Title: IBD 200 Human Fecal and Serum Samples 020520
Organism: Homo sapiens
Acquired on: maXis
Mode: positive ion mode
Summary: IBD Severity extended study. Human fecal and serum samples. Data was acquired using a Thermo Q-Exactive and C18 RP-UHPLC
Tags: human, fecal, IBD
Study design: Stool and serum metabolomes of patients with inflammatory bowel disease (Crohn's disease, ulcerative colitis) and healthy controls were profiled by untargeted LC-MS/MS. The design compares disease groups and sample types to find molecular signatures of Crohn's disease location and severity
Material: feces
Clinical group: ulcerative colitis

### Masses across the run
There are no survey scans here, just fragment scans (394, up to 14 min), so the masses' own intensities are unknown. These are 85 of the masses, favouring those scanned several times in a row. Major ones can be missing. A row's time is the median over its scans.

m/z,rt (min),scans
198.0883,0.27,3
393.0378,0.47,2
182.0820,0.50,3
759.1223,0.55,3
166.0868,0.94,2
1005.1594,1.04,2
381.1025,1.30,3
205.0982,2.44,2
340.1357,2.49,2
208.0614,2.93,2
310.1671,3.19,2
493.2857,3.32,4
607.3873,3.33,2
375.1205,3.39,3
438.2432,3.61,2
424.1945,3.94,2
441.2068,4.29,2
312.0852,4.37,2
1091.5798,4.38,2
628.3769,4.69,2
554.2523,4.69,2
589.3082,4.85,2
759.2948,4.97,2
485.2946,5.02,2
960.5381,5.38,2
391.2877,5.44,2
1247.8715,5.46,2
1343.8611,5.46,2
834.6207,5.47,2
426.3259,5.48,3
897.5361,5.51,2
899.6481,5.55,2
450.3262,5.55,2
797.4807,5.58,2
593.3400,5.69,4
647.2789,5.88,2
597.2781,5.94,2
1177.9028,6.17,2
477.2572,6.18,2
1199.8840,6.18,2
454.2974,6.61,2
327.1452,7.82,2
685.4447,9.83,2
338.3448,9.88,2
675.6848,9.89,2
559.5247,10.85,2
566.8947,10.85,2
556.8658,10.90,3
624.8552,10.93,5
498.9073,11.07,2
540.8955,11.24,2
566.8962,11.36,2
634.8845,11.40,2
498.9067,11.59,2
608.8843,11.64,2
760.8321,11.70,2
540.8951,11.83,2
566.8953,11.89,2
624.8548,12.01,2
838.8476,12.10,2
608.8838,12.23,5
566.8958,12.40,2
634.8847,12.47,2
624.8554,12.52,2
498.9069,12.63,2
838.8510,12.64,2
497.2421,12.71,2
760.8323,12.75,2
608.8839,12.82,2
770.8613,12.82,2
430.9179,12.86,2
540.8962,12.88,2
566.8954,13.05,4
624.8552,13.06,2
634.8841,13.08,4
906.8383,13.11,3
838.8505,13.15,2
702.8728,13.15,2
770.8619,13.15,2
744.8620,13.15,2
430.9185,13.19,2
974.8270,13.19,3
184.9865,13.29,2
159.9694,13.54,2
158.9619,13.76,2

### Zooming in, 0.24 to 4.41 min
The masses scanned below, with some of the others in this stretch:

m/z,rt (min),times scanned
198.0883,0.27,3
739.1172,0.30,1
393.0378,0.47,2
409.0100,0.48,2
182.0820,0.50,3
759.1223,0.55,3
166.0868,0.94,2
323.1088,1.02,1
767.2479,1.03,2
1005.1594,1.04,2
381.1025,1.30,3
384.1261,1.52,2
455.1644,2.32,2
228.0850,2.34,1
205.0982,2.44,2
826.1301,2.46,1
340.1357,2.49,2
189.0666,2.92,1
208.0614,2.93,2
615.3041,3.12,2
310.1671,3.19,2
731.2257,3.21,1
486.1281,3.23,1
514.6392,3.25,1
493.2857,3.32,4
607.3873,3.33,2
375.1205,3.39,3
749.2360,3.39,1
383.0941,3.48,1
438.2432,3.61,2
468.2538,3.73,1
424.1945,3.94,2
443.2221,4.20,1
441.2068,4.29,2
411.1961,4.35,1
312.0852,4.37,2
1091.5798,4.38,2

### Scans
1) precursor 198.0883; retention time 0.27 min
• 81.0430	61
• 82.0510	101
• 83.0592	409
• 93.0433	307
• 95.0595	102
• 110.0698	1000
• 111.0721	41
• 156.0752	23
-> [M+H]+ of N-Acetylhistidine (C8H11N3O3); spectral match. N(C(C)=O)C(Cc1cnc[nH]1)C(=O)O. (Organic acids and derivatives > Carboxylic acids and derivatives).
Fragment ions:
- 81.0430 C4H5N2+ (*Cc1cnc[nH]1)
- 83.0592 C4H7N2+ (*Cc1cnc[nH]1)
- 93.0433 C5H5N2+
- 95.0595 C5H7N2+
- 110.0698 C5H8N3+ histidine immonium

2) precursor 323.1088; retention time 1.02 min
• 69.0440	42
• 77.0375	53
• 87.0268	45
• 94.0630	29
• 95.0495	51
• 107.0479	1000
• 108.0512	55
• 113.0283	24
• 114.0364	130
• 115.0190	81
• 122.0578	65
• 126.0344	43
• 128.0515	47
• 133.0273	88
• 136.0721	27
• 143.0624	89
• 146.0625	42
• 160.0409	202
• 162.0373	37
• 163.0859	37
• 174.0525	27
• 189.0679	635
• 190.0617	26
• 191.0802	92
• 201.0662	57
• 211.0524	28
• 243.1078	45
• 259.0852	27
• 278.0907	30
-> Likely formula C15H18N2O4S ([M+H]+, ion C15H19N2O4S+).
Fragment ions:
- 69.0440 C3H5N2+
- 77.0375 C6H5+
- 95.0495 C6H7O+
- 107.0479 C7H7O+
- 114.0364 C5H8NS+
- 115.0190 C5H7OS+
- 122.0578 C7H8NO+
- 128.0515 C6H10NS+
- 133.0273 C8H5O2+
- 143.0624 C6H11N2S+
- 146.0625 C6H12NOS+
- 160.0409 C6H10NO2S+
- 189.0679 C7H13N2O2S+
- 191.0802 C10H11N2O2+
- 201.0662 C8H13N2O2S+

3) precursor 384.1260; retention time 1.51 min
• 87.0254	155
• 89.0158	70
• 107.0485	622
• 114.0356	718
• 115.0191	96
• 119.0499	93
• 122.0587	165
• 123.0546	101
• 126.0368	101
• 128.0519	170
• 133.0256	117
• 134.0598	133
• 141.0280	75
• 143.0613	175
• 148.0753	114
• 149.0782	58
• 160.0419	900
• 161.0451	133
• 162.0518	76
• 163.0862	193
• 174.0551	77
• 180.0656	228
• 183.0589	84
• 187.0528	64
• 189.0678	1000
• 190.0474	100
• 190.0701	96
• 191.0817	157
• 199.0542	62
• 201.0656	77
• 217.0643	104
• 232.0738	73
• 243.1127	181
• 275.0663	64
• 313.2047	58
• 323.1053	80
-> Best ion formula, uncertain: C16H22N3O6S+.
Fragment ions:
- 87.0254 C4H7S+
- 89.0158 C2H5N2S+
- 107.0485 C7H7O+
- 114.0356 C5H8NS+
- 115.0191 C5H7OS+
- 122.0587 C7H8NO+
- 123.0546 C6H7N2O+
- 126.0368 C6H8NS+
- 128.0519 C6H10NS+
- 134.0598 C8H8NO+
- 141.0280 C5H5N2O3+
- 143.0613 C6H11N2S+
- 148.0753 C9H10NO+
- 160.0419 C6H10NO2S+
- 163.0862 C9H11N2O+
- 183.0589 C4H11N2O6+
- 190.0474 C10H8NO3+
- 191.0817 C7H15N2O2S+
- 199.0542 C13H11S+
- 201.0656 C8H13N2O2S+
- 232.0738 C8H14N3O3S+
- 243.1127 C11H19N2O2S+
- 275.0663 C10H15N2O5S+
- 323.1053 C15H19N2O4S+
Chance of each structure for C16H21N3O6S [M+H]+:
- 0.46 amoxicilloic acid, CC1(C)SC(C(NC(=O)C(N)c2ccc(O)cc2)C(=O)O)NC1C(=O)O
- 0.54 not listed

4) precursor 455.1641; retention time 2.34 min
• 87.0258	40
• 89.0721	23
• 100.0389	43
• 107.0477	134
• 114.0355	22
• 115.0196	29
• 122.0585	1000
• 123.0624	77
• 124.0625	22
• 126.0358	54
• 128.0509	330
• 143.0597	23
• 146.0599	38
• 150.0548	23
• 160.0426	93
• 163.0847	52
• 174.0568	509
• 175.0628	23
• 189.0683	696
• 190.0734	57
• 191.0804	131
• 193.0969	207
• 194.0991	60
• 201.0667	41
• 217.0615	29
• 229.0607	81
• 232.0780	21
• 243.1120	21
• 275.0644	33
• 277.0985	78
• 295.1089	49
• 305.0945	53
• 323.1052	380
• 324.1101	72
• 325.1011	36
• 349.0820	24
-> Likely formula C19H26N4O7S ([M+H]+, ion C19H27N4O7S+). Class: Carboxylic acids and derivatives.
Fragment ions:
- 87.0258 C4H7S+
- 100.0389 C4H6NO2+
- 107.0477 C7H7O+
- 122.0585 C7H8NO+
- 126.0358 C6H8NS+
- 128.0509 C6H10NS+
- 163.0847 C9H11N2O+
- 174.0568 C7H12NO2S+
- 191.0804 C10H11N2O2+
- 295.1089 C14H19N2O3S+
Chance of each structure for C19H26N4O7S [M+H]+:
- 0.10 CC(N)C(=O)NC(C(=O)NC(C(=O)O)C1NC(C(=O)O)C(C)(C)S1)c1ccc(O)cc1 (in silico)
- 0.90 not listed

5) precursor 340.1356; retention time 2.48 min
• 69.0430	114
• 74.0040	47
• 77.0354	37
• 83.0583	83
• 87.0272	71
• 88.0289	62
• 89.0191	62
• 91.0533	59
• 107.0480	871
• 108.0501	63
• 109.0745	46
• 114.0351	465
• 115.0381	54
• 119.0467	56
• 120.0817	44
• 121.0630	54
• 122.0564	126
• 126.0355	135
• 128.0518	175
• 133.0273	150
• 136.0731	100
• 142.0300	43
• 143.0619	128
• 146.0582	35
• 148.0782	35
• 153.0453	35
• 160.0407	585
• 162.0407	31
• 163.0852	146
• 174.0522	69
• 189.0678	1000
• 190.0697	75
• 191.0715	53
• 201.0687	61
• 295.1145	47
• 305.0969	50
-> [M+H]+ of C15H21N3O4S; best candidate, uncertain: CC1(C)SC(CNC(=O)C(N)c2ccc(O)cc2)NC1C(=O)O. Class: Carboxylic acids and derivatives.
Fragment ions:
- 69.0430 C3H5N2+
- 74.0040 C2H4NS+
- 83.0583 C4H7N2+
- 91.0533 C7H7+
- 107.0480 C7H7O+
- 109.0745 C6H9N2+
- 114.0351 C5H8NS+
- 120.0817 C5H14NS+
- 121.0630 C8H9O+
- 126.0355 C6H8NS+
- 128.0518 C6H10NS+
- 133.0273 C8H5O2+
- 136.0731 C8H10NO+
- 142.0300 C6H8NOS+
- 143.0619 C6H11N2S+
- 160.0407 C6H10NO2S+
- 163.0852 C9H11N2O+
- 174.0522 C10H8NO2+
- 189.0678 C7H13N2O2S+
- 201.0687 C8H13N2O2S+
Chance of each structure for C15H21N3O4S [M+H]+:
- 0.60 CC1(C)SC(CNC(=O)C(N)c2ccc(O)cc2)NC1C(=O)O
- 0.40 not listed

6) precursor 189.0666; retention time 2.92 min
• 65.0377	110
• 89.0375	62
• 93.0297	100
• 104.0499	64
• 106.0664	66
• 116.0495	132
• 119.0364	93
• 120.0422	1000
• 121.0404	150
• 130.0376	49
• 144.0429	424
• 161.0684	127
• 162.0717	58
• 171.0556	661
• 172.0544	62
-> Likely formula C10H8N2O2 ([M+H]+, ion C10H9N2O2+).
Fragment ions:
- 65.0377 C5H5+
- 89.0375 C7H5+
- 116.0495 C8H6N+
- 120.0422 C7H6NO+
- 144.0429 C9H6NO+
- 161.0684 C9H9N2O+

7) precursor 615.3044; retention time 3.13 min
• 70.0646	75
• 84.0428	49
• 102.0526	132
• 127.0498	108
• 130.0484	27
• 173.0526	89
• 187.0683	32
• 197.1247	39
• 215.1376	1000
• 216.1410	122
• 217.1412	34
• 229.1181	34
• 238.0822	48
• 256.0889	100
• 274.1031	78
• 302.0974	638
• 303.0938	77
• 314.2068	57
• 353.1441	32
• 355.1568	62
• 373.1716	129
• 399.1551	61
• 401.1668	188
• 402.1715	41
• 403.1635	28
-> Small ions: 173.0526 C6H9N2O4+, 70.0646 C4H8N+. Formula: undetermined. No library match.

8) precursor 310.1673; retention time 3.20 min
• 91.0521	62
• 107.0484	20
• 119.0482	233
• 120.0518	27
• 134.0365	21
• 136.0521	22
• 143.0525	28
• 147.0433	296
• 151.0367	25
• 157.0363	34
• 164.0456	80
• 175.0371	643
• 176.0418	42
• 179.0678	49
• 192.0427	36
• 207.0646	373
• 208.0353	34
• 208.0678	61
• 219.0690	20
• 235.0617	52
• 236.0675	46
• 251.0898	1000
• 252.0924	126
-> Level 2: Sinapine | C16H24NO5 | [M]+ | c1(O)c(OC)cc(C=CC(=O)OCC[N+](C)(C)C)cc1OC No standard was run, so an isomer is possible. (Phenylpropanoids and polyketides / Cinnamic acids and derivatives).
Fragment ions:
- 119.0482 C8H7O+
- 147.0433 C9H7O2+ coumaroyl acylium
- 151.0367 C8H7O3+
- 179.0678 C10H11O3+ (*C=Cc1cc(OC)c(O)c(OC)c1)
- 207.0646 C11H11O4+ (*C(=O)C=Cc1cc(OC)c(O)c(OC)c1)
- 251.0898 C13H15O5+ (*CCOC(=O)C=Cc1cc(OC)c(O)c(OC)c1)

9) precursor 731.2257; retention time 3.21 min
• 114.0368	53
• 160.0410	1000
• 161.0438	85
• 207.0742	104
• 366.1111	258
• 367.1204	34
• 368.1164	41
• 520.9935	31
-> Ion formula C32H39N6O10S2+; adduct and structure open. Class: Peptidomimetics.
Fragment ions:
- 114.0368 C5H8NS+
- 160.0410 C6H10NO2S+
- 207.0742 C10H11N2O3+

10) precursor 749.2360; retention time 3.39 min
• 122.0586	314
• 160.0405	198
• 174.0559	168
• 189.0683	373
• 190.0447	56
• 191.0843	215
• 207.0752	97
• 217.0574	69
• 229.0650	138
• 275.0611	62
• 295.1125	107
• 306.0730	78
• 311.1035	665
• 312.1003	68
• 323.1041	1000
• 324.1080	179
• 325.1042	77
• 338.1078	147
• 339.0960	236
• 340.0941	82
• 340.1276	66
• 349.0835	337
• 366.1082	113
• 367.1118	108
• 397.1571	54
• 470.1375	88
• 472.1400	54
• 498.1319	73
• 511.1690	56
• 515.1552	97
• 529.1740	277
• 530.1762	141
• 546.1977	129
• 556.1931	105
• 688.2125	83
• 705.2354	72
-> Likely formula C32H40N6O11S2 ([M+H]+, ion C32H41N6O11S2+).
Fragment ions:
- 122.0586 C7H8NO+
- 160.0405 C6H10NO2S+
- 174.0559 C7H12NO2S+
- 207.0752 C10H11N2O3+
- 705.2354 C31H41N6O9S2+
Chance of each structure for C32H40N6O11S2 [M+H]+:
- 0.35 CC1(C)SC(C(NC(=O)C(NC(=O)C(NC(=O)C(N)c2ccc(O)cc2)C2NC(C(=O)O)C(C)(C)S2)c2ccc(O)cc2)C(=O)O)NC1C(=O)O
- 0.06 CC1(C)SC(CNC(=O)C(NC(=O)C(NC(=O)C(NC(=O)O)c2ccc(O)cc2)C2NC(C(=O)O)C(C)(C)S2)c2ccc(O)cc2)NC1C(=O)O (in silico)
- 0.03 CC1(C)SC(CN(C(=O)O)C(=O)C(NC(=O)C(NC(=O)C(N)c2ccc(O)cc2)C2NC(C(=O)O)C(C)(C)S2)c2ccc(O)cc2)NC1C(=O)O (in silico)
- 0.56 not listed

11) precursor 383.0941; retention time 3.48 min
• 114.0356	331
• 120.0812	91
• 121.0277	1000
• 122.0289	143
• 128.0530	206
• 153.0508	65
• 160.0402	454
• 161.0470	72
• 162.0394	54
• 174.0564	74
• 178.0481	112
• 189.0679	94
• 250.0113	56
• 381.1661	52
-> Likely formula C16H18N2O7S ([M+H]+, ion C16H19N2O7S+). Class: Carboxylic acids and derivatives.
Fragment ions:
- 114.0356 C5H8NS+
- 121.0277 C7H5O2+
- 160.0402 C6H10NO2S+
- 174.0564 C7H12NO2S+
- 178.0481 C9H8NO3+
Chance of each structure for C16H18N2O7S [M+H]+:
- 0.22 CC1(C)SC(C(NC(=O)C(=O)c2ccc(O)cc2)C(=O)O)NC1C(=O)O (in silico)
- 0.78 not listed

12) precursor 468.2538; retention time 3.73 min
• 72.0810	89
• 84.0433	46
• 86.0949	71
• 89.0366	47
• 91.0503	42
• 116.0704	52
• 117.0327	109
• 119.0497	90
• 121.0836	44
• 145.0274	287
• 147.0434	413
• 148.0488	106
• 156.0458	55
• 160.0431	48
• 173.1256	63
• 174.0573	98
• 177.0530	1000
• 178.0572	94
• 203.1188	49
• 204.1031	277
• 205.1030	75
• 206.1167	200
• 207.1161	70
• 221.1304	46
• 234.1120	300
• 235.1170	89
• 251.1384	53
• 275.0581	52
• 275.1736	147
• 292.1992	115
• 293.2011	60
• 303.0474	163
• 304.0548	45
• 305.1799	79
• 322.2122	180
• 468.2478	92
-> [M+H]+ of C26H33N3O5; a weak lead is COc1cc(C=CC(=O)NCCCCNCCCNC(=O)C=Cc2ccc(O)cc2)ccc1O or something close to it.
Fragment ions:
- 72.0810 C4H10N+
- 84.0433 C4H6NO+
- 86.0949 C5H12N+
- 89.0366 C7H5+
- 91.0503 C2H7N2O2+
- 116.0704 C5H10NO2+
- 117.0327 C8H5O+
- 145.0274 C9H5O2+
- 147.0434 C9H7O2+
- 173.1256 C8H17N2O2+
- 177.0530 C10H9O3+
- 206.1167 C12H16NO2+
- 207.1161 C16H15+
- 221.1304 C17H17+
- 251.1384 C13H19N2O3+
- 275.1736 C16H23N2O2+
- 292.1992 C16H26N3O2+
- 322.2122 C22H28NO+
- 468.2478 C26H34N3O5+ (precursor)
Chance of each structure for C26H33N3O5 [M+H]+:
- 0.06 COc1cc(C=CC(=O)NCCCCNCCCNC(=O)C=Cc2ccc(O)cc2)ccc1O
- 0.05 COc1cc(C=CC(=O)NCCCNCCCCNC(=O)C=Cc2ccc(O)cc2)ccc1O
- 0.04 COc1cc(C=CC(=O)N(CCCCN)CCCNC(=O)C=Cc2ccc(O)cc2)ccc1O
- 0.04 COc1cc(C=CC(=O)N(CCCN)CCCCNC(=O)C=Cc2ccc(O)cc2)ccc1O
- 0.03 COc1cc(C=CC(=O)NCCCN(CCCCN)C(=O)C=Cc2ccc(O)cc2)ccc1O
- 0.78 not listed

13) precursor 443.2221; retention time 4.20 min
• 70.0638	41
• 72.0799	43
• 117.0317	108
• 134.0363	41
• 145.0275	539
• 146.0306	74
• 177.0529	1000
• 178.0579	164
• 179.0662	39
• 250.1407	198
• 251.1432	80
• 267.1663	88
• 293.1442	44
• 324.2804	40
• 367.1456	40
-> Ion formula C24H31N2O6+; adduct and structure open. Class: Cinnamic acids and derivatives.
Fragment ions:
- 70.0638 C4H8N+
- 72.0799 C4H10N+
- 117.0317 C8H5O+
- 145.0275 C9H5O2+
- 177.0529 C10H9O3+
- 250.1407 C14H20NO3+
- 267.1663 C14H23N2O3+

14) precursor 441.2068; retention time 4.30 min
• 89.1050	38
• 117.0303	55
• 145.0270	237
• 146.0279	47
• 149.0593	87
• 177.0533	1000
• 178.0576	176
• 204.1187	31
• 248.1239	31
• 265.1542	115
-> [M+H]+ of C24H28N2O6: Diferuloyl putrescine, COc1cc(C=CC(=O)NCCCCNC(=O)C=Cc2ccc(O)c(OC)c2)ccc1O. Class: Cinnamic acids and derivatives.
Fragment ions:
- 145.0270 C9H5O2+
- 149.0593 C9H9O2+ (*C=Cc1ccc(O)c(OC)c1)
- 177.0533 C10H9O3+ feruloyl acylium
Chance of each structure for C24H28N2O6 [M+H]+:
- 0.94 Diferuloyl putrescine, COc1cc(C=CC(=O)NCCCCNC(=O)C=Cc2ccc(O)c(OC)c2)ccc1O
- 0.06 not listed

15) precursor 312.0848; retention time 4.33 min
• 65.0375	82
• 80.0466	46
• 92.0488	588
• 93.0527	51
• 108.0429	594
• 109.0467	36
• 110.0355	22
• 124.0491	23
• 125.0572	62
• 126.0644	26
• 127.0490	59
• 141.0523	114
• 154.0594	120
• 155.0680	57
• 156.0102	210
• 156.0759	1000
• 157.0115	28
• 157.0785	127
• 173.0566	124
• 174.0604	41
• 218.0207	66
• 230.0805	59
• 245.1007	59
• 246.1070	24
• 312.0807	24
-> [M+H]+ of C12H14N4O4S; best candidate, uncertain: Sulfadimethoxine, COc1cc(NS(=O)(=O)c2ccc(N)cc2)nc(OC)n1. The selected precursor is its M+1 isotope peak.

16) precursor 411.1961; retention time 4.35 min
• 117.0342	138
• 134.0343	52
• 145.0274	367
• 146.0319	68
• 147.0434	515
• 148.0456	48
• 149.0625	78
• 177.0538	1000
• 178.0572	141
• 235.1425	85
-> [M+H]+ of C23H26N2O5, probably COc1cc(C=CC(=O)NCCCCNC(=O)C=Cc2ccc(O)cc2)ccc1O. Class: Cinnamic acids and derivatives.
Fragment ions:
- 145.0274 C9H5O2+
- 147.0434 C9H7O2+ coumaroyl acylium
- 177.0538 C10H9O3+ feruloyl acylium
- 235.1425 C13H19N2O2+ (*NCCCCNC(=O)C=Cc1ccc(O)cc1)
Chance of each structure for C23H26N2O5 [M+H]+:
- 0.71 COc1cc(C=CC(=O)NCCCCNC(=O)C=Cc2ccc(O)cc2)ccc1O
- 0.04 Coumaroyl feruloylputrescine, COc1cc(C=CC(=O)N(CCCCN)C(=O)C=Cc2ccc(O)cc2)ccc1O
- 0.25 not listed

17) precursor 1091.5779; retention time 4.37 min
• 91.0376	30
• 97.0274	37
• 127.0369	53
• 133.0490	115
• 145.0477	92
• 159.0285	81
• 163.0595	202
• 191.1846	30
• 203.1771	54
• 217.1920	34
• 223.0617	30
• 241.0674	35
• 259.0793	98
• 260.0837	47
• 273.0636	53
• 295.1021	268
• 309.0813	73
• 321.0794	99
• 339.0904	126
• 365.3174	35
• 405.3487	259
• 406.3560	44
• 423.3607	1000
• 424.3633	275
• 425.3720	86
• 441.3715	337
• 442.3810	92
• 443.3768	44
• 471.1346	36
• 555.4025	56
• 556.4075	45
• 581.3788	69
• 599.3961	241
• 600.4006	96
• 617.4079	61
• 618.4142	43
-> Likely formula C53H86O23 ([M+H]+, ion C53H87O23+).
Fragment ions:
- 127.0369 C6H7O3+
- 133.0490 C5H9O4+
- 145.0477 C6H9O4+
- 159.0285 C6H7O5+
- 163.0595 C6H11O5+
- 203.1771 C15H23+
- 259.0793 C11H15O7+
- 321.0794 C12H17O10+
- 339.0904 C12H19O11+
- 405.3487 C30H45+
- 423.3607 C30H47O+
- 425.3720 C30H49O+
- 441.3715 C30H49O2+
- 617.4079 C29H61O13+
Chance of each structure for C53H86O23 [M+H]+:
- 0.09 CC1(C)CC(OC2OCC(O)C(O)C2O)C2(C)CCC3(C)C(=CCC4C5(C)CCC(OC6OC(C(=O)O)C(O)C(O)C6OC6OC(CO)C(O)C(O)C6OC6OC(CO)C(O)C(O)C6O)C(C)(CO)C5CCC43C)C2C1 (in silico)
- 0.08 CC1(C)CC2C3=CCC4C5(C)CCC(OC6OC(C(=O)O)C(O)C(O)C6OC6OC(CO)C(O)C(O)C6OC6OC(CO)C(O)C(O)C6O)C(C)(CO)C5CCC4(C)C3(C)CCC2(C)CC1OC1OCC(O)C(O)C1O
- 0.83 not listed

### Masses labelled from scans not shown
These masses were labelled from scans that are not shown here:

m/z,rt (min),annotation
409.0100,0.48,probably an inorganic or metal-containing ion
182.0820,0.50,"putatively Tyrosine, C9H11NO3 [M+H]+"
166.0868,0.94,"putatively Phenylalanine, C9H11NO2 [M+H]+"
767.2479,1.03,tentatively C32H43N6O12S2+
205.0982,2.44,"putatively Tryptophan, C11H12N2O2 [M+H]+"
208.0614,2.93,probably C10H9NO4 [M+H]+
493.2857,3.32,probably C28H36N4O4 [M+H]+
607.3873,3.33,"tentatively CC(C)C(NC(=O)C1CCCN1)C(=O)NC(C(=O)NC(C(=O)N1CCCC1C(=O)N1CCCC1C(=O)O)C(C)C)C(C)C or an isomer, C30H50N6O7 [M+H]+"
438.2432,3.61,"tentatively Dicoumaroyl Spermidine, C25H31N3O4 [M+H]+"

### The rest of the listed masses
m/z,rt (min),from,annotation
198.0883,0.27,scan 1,"putatively N-Acetylhistidine, C8H11N3O3 [M+H]+"
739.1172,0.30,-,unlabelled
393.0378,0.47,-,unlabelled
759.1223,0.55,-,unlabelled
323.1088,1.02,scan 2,probably C15H18N2O4S [M+H]+
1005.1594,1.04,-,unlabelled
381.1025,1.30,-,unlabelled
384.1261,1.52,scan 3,tentatively C16H22N3O6S+
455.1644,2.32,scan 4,probably C19H26N4O7S [M+H]+
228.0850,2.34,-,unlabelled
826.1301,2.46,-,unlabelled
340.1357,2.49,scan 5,"tentatively CC1(C)SC(CNC(=O)C(N)c2ccc(O)cc2)NC1C(=O)O, C15H21N3O4S [M+H]+"
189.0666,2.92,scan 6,probably C10H8N2O2 [M+H]+
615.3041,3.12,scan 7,unlabelled
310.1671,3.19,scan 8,"putatively Sinapine, C16H24NO5 [M]+"
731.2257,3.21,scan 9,C32H39N6O10S2+
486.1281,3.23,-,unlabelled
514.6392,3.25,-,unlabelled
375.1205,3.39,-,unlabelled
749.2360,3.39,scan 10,probably C32H40N6O11S2 [M+H]+
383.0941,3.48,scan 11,probably C16H18N2O7S [M+H]+
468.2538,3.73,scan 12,"tentatively COc1cc(C=CC(=O)NCCCCNCCCNC(=O)C=Cc2ccc(O)cc2)ccc1O or an isomer, C26H33N3O5 [M+H]+"
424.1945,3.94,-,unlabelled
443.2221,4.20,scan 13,C24H31N2O6+
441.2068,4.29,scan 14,"Diferuloyl putrescine, C24H28N2O6 [M+H]+"
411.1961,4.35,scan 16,"likely COc1cc(C=CC(=O)NCCCCNC(=O)C=Cc2ccc(O)cc2)ccc1O, C23H26N2O5 [M+H]+"
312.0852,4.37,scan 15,perhaps an isotope peak of C12H15N4O4S+
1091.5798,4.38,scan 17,probably C53H86O23 [M+H]+